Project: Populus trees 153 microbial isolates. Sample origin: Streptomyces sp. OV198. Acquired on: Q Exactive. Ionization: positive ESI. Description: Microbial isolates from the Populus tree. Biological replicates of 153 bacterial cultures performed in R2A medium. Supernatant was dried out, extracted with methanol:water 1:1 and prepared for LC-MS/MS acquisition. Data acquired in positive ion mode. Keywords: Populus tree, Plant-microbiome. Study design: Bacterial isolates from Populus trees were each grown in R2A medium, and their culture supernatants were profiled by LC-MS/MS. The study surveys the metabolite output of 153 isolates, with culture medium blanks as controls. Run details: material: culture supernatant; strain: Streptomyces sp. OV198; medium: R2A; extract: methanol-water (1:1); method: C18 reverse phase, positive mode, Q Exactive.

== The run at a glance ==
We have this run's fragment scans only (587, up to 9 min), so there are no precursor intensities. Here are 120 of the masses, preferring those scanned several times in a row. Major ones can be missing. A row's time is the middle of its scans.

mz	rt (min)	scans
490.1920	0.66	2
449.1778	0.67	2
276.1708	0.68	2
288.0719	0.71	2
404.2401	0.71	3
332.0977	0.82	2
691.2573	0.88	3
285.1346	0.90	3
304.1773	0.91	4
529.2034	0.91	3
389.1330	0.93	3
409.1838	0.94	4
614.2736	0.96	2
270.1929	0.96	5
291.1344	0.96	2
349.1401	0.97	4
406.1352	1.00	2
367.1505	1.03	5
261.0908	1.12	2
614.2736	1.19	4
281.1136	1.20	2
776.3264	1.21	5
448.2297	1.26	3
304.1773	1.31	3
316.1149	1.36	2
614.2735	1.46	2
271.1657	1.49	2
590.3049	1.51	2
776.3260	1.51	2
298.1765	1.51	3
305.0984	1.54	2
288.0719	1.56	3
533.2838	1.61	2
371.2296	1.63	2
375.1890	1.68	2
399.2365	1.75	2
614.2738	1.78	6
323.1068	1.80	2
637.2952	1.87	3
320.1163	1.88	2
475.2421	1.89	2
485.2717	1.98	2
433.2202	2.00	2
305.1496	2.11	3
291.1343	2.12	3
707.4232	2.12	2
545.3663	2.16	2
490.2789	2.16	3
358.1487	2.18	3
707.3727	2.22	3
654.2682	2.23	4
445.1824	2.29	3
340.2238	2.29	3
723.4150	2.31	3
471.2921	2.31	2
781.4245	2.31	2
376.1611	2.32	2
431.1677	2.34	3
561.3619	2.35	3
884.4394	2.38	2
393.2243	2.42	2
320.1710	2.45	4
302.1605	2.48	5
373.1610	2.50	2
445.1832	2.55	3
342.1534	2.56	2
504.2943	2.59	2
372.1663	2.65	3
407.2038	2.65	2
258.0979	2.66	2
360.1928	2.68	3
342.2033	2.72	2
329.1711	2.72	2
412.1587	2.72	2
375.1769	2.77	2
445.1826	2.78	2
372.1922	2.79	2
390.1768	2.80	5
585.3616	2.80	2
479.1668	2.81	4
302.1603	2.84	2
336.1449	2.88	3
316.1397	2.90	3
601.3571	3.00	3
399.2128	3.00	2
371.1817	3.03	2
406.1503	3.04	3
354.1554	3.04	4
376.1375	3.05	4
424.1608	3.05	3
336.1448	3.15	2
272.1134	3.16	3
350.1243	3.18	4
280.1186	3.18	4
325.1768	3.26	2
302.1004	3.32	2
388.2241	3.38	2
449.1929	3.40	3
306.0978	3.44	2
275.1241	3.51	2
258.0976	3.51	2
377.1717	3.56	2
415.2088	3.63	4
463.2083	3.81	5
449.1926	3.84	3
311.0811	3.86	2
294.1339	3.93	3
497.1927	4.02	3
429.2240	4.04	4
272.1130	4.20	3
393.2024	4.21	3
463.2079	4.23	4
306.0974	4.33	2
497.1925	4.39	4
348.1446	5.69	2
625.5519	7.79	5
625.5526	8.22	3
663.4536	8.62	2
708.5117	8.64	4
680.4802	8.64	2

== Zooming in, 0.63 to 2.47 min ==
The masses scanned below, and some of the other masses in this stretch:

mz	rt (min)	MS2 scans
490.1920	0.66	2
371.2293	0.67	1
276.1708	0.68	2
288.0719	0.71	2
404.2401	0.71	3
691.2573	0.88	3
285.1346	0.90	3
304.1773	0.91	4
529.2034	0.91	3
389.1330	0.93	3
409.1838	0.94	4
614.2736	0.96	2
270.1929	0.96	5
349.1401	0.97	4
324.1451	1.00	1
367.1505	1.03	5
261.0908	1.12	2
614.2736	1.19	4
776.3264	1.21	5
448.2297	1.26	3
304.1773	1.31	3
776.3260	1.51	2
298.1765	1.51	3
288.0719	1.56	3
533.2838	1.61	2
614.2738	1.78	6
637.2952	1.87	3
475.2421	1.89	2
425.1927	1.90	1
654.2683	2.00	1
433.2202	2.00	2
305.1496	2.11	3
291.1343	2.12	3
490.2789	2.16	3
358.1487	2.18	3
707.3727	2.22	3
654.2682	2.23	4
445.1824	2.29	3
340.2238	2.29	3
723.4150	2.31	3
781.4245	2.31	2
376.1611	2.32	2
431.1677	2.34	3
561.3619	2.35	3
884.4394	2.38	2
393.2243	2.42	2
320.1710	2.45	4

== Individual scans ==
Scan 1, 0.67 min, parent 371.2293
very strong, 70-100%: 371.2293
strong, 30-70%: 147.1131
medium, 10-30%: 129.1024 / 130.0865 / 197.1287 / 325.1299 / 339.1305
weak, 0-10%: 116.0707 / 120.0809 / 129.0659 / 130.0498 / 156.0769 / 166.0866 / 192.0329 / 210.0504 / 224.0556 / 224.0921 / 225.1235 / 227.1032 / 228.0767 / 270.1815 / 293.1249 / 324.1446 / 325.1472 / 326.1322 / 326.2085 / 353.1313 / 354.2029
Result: C17H31N4O5+; most likely C17H30N4O5 as [M+H]+. No structure assigned.
Chance of each structure for C17H30N4O5 [M+H]+:
  Pyroglutamylisoleucyllysine, CCC(C)C(NC(=O)C1CCC(=O)N1)C(=O)NC(CCCCN)C(=O)O, p=23%
  PyroGlu-Leu-Lys, CC(C)CC(NC(=O)C1CCC(=O)N1)C(=O)NC(CCCCN)C(=O)O, p=18%
  none of these, p=59%

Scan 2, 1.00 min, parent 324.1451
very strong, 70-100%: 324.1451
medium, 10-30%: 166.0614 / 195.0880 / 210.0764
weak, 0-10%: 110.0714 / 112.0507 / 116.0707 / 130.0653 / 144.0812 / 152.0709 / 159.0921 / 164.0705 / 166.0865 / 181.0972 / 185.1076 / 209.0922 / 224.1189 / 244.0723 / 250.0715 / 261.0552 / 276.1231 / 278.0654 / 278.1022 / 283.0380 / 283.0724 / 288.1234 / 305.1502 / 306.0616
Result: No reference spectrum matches. No confident formula. Precursor loses C6H12O6 to 144.0812. Low-mass fragments fit 159.0921 C10H11N2+, 144.0812 C10H10N+, 116.0707 C5H10NO2+, 112.0507 C4H6N3O+, 110.0714 C5H8N3+. Often a marker: 159.0921 (tryptophan immonium); isomers are possible.

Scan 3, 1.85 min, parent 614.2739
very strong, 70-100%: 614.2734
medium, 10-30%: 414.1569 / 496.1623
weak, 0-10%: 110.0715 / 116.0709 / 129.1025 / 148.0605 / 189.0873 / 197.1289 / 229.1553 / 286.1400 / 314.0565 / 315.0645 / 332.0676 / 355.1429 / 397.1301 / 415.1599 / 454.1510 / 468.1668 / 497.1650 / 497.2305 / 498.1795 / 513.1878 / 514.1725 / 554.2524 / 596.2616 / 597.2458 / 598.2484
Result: Fragments: 597.2458 C29H34FN6O7+, 496.1623 C24H23FN5O6+, 414.1569 C20H21FN5O4+. Ion C29H37FN7O7+; neutral C29H36FN7O7, RDBE 15; structure open.

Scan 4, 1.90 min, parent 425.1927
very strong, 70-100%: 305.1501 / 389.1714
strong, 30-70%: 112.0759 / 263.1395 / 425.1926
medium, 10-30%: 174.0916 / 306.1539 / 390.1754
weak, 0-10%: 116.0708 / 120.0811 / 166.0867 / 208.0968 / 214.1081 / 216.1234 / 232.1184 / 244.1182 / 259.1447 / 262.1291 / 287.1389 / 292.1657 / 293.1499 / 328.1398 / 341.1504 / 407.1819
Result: C20H29N2O8+; most likely C20H28N2O8 as [M+H]+. No structure assigned. Likely class: Carboxylic acids and derivatives.

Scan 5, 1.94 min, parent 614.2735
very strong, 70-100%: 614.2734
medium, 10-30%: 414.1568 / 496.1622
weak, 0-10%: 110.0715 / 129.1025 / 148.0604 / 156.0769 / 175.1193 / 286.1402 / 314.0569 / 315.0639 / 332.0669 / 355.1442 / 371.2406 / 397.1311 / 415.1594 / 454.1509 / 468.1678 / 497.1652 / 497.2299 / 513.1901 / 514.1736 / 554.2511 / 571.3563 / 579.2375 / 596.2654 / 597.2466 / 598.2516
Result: Best formula C29H36FN7O7 as [M+H]+; not identified further.

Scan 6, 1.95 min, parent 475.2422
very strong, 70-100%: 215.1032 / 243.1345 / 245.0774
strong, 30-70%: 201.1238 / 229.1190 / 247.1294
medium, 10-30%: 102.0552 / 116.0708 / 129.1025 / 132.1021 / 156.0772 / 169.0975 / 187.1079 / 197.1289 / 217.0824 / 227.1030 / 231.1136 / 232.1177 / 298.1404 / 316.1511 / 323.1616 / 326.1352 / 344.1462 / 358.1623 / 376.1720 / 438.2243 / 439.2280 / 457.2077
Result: Peaks explained: 247.1294 C10H19N2O5+, 245.0774 C9H13N2O6+, 243.1345 C11H19N2O4+, 229.1190 C10H17N2O4+, 215.1032 C9H15N2O4+, 201.1238 C9H17N2O3+. C20H35N4O9+; most likely C20H34N4O9 as [M+H]+. No structure assigned.

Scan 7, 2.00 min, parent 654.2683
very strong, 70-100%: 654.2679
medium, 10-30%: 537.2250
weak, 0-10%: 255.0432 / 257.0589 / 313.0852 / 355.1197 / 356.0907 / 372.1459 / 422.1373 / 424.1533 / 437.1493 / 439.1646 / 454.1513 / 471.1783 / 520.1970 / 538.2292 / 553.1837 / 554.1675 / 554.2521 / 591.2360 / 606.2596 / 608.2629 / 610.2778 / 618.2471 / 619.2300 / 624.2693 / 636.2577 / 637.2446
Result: C31H37FN7O8+ fits the precursor's mass; [M+H]+ of C31H36FN7O8. Structure not assigned.

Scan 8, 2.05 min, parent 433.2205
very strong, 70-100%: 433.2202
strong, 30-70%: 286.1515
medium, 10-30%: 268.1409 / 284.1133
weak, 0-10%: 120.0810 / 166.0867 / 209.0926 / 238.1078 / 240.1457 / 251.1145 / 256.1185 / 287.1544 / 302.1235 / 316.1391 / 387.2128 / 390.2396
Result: C20H29N6O5+; most likely C20H28N6O5 as [M+H]+. No structure assigned. Likely class: Polypeptides.

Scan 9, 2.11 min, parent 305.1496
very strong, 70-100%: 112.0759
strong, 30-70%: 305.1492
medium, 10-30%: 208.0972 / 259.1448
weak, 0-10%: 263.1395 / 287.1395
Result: C16H21N2O4+; most likely C16H20N2O4 as [M+H]+. No structure assigned. Likely class: Carboxylic acids and derivatives.
Chance of each structure for C16H20N2O4 [M+H]+:
  CC(=O)N1CCCC1C(=O)NC(Cc1ccccc1)C(=O)O, p=23%
  CC(=O)NC(Cc1ccccc1)C(=O)N1CCCC1C(=O)O, p=4%
  none of these, p=73%

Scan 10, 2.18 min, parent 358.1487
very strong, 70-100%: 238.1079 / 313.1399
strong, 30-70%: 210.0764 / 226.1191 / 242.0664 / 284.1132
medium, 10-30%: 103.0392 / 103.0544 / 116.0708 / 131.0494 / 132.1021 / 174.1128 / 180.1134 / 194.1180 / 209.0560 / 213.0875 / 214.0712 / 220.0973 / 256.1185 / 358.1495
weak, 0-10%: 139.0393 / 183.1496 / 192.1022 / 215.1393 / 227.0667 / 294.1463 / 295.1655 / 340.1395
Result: Fragment formulas: 242.0664 C10H12NO6+, 238.1079 C12H16NO4+. Composition C16H24NO8+; not identified further.

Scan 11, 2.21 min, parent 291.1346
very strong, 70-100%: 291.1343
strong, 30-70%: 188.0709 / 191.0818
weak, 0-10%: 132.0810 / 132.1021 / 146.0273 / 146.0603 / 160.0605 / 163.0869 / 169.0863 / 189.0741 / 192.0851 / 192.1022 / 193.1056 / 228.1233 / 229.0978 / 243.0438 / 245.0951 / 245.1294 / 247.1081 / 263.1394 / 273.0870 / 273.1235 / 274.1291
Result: Assigned ions: 191.0818 C10H11N2O2+, 188.0709 C11H10NO2+. C15H19N2O4+; most likely C15H18N2O4 as [M+H]+. No structure assigned.

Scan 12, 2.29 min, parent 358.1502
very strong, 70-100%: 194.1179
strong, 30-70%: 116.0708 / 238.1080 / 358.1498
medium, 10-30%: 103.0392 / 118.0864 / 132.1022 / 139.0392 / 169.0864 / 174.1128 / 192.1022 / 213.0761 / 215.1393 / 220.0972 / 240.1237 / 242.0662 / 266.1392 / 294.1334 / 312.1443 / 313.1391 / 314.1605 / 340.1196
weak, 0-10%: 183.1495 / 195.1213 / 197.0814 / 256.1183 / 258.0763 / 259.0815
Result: Composition C16H24NO8+; not identified further.

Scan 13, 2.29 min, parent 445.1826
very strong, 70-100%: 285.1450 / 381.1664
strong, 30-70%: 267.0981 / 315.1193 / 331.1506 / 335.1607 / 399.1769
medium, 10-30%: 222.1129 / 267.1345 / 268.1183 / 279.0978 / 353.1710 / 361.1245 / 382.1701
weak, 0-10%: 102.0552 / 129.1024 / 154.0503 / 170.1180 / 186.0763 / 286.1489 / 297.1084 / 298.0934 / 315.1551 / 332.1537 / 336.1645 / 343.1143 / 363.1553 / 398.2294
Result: Assigned ions: 381.1664 C18H25N2O7+, 335.1607 C17H23N2O5+, 331.1506 C14H23N2O7+, 285.1450 C13H21N2O5+. C19H29N2O10+; most likely C19H28N2O10 as [M+H]+. No structure assigned.

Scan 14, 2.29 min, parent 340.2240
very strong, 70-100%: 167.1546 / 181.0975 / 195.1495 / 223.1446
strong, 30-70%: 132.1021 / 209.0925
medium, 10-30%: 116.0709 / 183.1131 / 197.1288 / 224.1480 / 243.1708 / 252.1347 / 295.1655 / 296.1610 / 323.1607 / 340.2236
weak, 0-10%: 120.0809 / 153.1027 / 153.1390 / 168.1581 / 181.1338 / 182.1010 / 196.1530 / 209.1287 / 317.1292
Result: Assigned ions: 223.1446 C12H19N2O2+, 209.0925 C10H13N2O3+, 195.1495 C11H19N2O+, 181.0975 C9H13N2O2+, 167.1546 C10H19N2+, 132.1021 C6H14NO2+. C17H30N3O4+; most likely C17H29N3O4 as [M+H]+. No structure assigned.

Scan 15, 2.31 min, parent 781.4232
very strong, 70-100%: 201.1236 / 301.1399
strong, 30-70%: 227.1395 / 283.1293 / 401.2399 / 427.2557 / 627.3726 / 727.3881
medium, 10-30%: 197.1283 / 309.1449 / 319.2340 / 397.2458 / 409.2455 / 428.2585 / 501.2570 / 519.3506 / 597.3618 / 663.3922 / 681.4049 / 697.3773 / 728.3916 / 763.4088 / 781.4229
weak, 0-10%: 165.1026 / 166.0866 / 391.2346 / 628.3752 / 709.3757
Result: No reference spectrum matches. No confident formula. Low-mass fragments fit 166.0866 C9H12NO2+, 165.1026 C9H13N2O+.

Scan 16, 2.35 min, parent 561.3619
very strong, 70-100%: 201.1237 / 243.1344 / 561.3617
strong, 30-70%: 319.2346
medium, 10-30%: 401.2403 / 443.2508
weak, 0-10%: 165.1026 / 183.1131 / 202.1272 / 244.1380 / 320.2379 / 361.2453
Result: Assigned ions: 443.2508 C20H35N4O7+, 401.2403 C18H33N4O6+, 361.2453 C16H33N4O5+, 319.2346 C14H31N4O4+, 243.1344 C11H19N2O4+, 201.1237 C9H17N2O3+. [M+H]+, C25H48N6O8, CC(=O)N(O)CCCCCNC(=O)CCC(=O)N(O)CCCCCNC(=O)CCC(=O)N(O)CCCCCN, deferoxamine [level 2]

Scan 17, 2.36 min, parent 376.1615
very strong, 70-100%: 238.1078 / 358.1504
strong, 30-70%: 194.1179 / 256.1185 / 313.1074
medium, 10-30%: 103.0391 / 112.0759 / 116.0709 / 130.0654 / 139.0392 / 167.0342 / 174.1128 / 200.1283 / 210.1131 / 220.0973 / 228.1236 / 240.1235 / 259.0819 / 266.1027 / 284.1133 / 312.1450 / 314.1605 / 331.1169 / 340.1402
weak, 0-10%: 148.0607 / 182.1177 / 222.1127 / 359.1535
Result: Fragment formulas: 358.1504 C16H24NO8+, 238.1078 C12H16NO4+. C16H26NO9+; most likely C16H25NO9 as [M+H]+. No structure assigned. Likely class: Carboxylic acids and derivatives.

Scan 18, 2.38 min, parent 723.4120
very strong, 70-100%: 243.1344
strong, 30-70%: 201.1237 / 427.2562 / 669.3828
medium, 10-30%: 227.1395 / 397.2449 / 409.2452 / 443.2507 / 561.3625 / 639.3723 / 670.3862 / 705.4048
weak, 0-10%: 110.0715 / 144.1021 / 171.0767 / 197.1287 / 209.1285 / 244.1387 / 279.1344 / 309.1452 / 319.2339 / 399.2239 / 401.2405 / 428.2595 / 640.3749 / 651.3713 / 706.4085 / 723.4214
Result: [M+H]+ of C31H58N6O13; a weak lead is CC(=O)N(O)CCCCCNC(=O)CCC(=O)N(O)CCCCCNC(=O)CCC(=O)N(O)CCCCCNCC1(O)OC(CO)C(O)C1O or something close to it.
Chance of each structure for C31H58N6O13 [M+H]+:
  CC(=O)N(O)CCCCCNC(=O)CCC(=O)N(O)CCCCCNC(=O)CCC(=O)N(O)CCCCCNCC1(O)OC(CO)C(O)C1O, p=39%
  none of these, p=61%

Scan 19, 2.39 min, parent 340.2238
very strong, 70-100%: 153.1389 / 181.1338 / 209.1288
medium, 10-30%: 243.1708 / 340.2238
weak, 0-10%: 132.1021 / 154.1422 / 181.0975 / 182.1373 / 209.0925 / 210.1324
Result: C17H30N3O4+; most likely C17H29N3O4 as [M+H]+. No structure assigned.

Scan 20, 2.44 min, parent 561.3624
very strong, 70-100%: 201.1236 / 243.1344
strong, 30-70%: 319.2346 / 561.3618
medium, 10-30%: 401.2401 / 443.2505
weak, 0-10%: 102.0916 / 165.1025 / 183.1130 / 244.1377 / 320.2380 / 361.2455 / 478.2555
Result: Level 2: deferoxamine | C25H48N6O8 | [M+H]+ | NCCCCCN(O)C(=O)CCC(=O)NCCCCCN(O)C(=O)CCC(=O)NCCCCCN(O)C(C)=O. Belongs to Organic acids and derivatives / Carboxylic acids and derivatives.

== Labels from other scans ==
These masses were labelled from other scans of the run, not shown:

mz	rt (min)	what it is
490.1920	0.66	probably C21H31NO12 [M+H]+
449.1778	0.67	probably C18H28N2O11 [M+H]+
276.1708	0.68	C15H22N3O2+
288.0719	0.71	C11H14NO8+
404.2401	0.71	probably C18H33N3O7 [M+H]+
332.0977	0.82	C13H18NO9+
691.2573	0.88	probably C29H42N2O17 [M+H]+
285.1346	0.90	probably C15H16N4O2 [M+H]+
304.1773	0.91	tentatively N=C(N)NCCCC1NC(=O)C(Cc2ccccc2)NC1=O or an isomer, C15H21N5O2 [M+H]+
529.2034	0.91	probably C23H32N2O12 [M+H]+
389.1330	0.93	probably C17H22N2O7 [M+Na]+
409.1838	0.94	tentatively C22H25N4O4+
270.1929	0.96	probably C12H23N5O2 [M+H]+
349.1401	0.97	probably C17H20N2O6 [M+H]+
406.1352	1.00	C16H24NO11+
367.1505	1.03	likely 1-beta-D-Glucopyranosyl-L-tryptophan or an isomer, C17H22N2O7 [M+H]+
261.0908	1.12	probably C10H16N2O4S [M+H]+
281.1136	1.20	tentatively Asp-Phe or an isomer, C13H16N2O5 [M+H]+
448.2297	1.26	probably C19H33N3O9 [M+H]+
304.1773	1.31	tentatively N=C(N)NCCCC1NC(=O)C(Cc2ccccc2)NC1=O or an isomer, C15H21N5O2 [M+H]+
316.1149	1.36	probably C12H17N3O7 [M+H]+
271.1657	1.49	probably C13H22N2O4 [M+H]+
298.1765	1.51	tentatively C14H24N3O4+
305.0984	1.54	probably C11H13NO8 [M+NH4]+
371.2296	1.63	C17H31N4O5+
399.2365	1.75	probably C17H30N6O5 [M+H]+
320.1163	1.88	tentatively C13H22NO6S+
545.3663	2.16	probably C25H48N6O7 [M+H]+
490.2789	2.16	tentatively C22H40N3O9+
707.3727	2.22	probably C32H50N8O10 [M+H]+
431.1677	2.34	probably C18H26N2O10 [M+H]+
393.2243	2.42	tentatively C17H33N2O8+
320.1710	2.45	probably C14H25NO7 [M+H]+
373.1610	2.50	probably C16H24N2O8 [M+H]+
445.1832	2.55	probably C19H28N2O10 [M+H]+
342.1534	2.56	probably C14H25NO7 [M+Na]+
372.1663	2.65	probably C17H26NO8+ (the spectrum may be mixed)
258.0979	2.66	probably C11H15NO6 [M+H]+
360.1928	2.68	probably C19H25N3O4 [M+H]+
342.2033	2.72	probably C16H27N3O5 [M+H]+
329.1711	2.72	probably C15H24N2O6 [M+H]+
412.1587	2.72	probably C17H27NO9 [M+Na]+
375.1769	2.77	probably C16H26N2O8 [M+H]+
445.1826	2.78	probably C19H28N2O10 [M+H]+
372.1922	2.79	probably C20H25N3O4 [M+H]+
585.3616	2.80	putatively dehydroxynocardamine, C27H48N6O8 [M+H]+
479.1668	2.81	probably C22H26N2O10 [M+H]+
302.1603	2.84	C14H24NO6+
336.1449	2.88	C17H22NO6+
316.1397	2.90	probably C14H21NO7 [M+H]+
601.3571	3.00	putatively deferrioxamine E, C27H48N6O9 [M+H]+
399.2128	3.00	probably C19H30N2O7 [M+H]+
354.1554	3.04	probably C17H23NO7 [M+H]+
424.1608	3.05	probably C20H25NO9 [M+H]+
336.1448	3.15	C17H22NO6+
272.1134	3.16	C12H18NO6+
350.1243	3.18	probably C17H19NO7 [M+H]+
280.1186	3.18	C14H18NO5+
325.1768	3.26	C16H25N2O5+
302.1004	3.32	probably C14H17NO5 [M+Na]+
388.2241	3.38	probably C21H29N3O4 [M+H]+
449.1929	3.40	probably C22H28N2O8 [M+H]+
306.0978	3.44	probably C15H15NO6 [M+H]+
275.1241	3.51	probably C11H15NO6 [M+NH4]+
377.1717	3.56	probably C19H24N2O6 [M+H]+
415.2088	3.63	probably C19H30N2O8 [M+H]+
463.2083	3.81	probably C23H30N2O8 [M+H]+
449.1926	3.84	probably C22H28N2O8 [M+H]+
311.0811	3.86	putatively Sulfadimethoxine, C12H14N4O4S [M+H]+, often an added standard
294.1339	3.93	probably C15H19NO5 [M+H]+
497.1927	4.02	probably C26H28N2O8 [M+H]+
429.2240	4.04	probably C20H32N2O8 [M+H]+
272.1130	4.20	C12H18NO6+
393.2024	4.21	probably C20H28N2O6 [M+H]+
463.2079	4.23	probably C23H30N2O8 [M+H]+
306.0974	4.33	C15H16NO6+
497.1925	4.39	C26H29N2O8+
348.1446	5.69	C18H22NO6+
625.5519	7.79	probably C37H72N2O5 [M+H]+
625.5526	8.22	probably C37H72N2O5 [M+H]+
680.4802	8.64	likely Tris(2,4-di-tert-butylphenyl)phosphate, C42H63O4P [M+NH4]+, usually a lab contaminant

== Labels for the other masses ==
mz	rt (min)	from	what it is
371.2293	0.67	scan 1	probably C17H30N4O5 [M+H]+
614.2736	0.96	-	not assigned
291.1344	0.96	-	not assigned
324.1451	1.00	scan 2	not assigned
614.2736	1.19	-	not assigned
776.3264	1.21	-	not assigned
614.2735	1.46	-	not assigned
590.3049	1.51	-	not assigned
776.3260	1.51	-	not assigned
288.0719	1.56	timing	probably [M+H]+ of the molecule that gives 305.0984 (C11H13NO8)
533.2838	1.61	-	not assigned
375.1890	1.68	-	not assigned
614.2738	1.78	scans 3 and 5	probably C29H36FN7O7 [M+H]+
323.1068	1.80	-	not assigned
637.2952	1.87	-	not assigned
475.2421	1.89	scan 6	probably C20H34N4O9 [M+H]+
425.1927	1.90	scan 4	probably C20H28N2O8 [M+H]+
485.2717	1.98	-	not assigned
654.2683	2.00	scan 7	probably C31H36FN7O8 [M+H]+
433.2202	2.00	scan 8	probably C20H28N6O5 [M+H]+
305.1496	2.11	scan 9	probably C16H20N2O4 [M+H]+
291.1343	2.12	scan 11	probably C15H18N2O4 [M+H]+
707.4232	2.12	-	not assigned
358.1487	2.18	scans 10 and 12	C16H24NO8+
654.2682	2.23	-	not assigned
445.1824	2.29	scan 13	probably C19H28N2O10 [M+H]+
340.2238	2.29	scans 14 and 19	probably C17H29N3O4 [M+H]+
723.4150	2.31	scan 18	tentatively CC(=O)N(O)CCCCCNC(=O)CCC(=O)N(O)CCCCCNC(=O)CCC(=O)N(O)CCCCCNCC1(O)OC(CO)C(O)C1O or an isomer, C31H58N6O13 [M+H]+
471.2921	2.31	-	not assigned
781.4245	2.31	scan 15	not assigned
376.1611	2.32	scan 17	probably C16H25NO9 [M+H]+
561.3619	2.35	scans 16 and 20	putatively deferoxamine, C25H48N6O8 [M+H]+
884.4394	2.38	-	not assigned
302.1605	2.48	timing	probably [M+H-H2O]+ of the molecule that gives 320.1710 (C14H25NO7)
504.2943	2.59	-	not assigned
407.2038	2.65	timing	probably [M+NH4]+ of the molecule that gives 412.1587 (C17H27NO9)
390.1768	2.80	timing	probably [M+H]+ of the molecule that gives 412.1587 (C17H27NO9)
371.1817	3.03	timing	probably [M+NH4]+ of the molecule that gives 354.1554 (C17H23NO7)
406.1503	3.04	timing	probably [M+H-H2O]+ of the molecule that gives 424.1608 (C20H25NO9)
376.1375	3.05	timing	probably [M+Na]+ of the molecule that gives 354.1554 (C17H23NO7)
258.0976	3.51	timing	probably [M+H]+ of the molecule that gives 275.1241 (C11H15NO6)
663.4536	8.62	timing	probably [M+H]+ of the molecule that gives 680.4802 (likely Tris(2,4-di-tert-butylphenyl)phosphate), usually a lab contaminant
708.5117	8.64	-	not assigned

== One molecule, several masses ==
- At 1.54 min, 2 masses probably come from one molecule, C11H13NO8: 305.0984 [M+NH4]+ and 288.0719 [M+H]+.
- At 2.45 min, 2 masses probably come from one molecule, C14H25NO7: 320.1710 [M+H]+ and 302.1605 [M+H-H2O]+.
- At 2.72 min, 3 masses probably come from one molecule, C17H27NO9: 412.1587 [M+Na]+, 390.1768 [M+H]+ and 407.2038 [M+NH4]+.
- At 3.04 min, 3 masses probably come from one molecule, C17H23NO7: 354.1554 [M+H]+, 376.1375 [M+Na]+ and 371.1817 [M+NH4]+.
- At 3.05 min, 2 masses probably come from one molecule, C20H25NO9: 424.1608 [M+H]+ and 406.1503 [M+H-H2O]+.
- At 3.51 min, 2 masses probably come from one molecule, C11H15NO6: 275.1241 [M+NH4]+ and 258.0976 [M+H]+.
- At 8.64 min, 2 masses probably come from one molecule, likely Tris(2,4-di-tert-butylphenyl)phosphate (C42H63O4P), usually a lab contaminant: 680.4802 [M+NH4]+ and 663.4536 [M+H]+.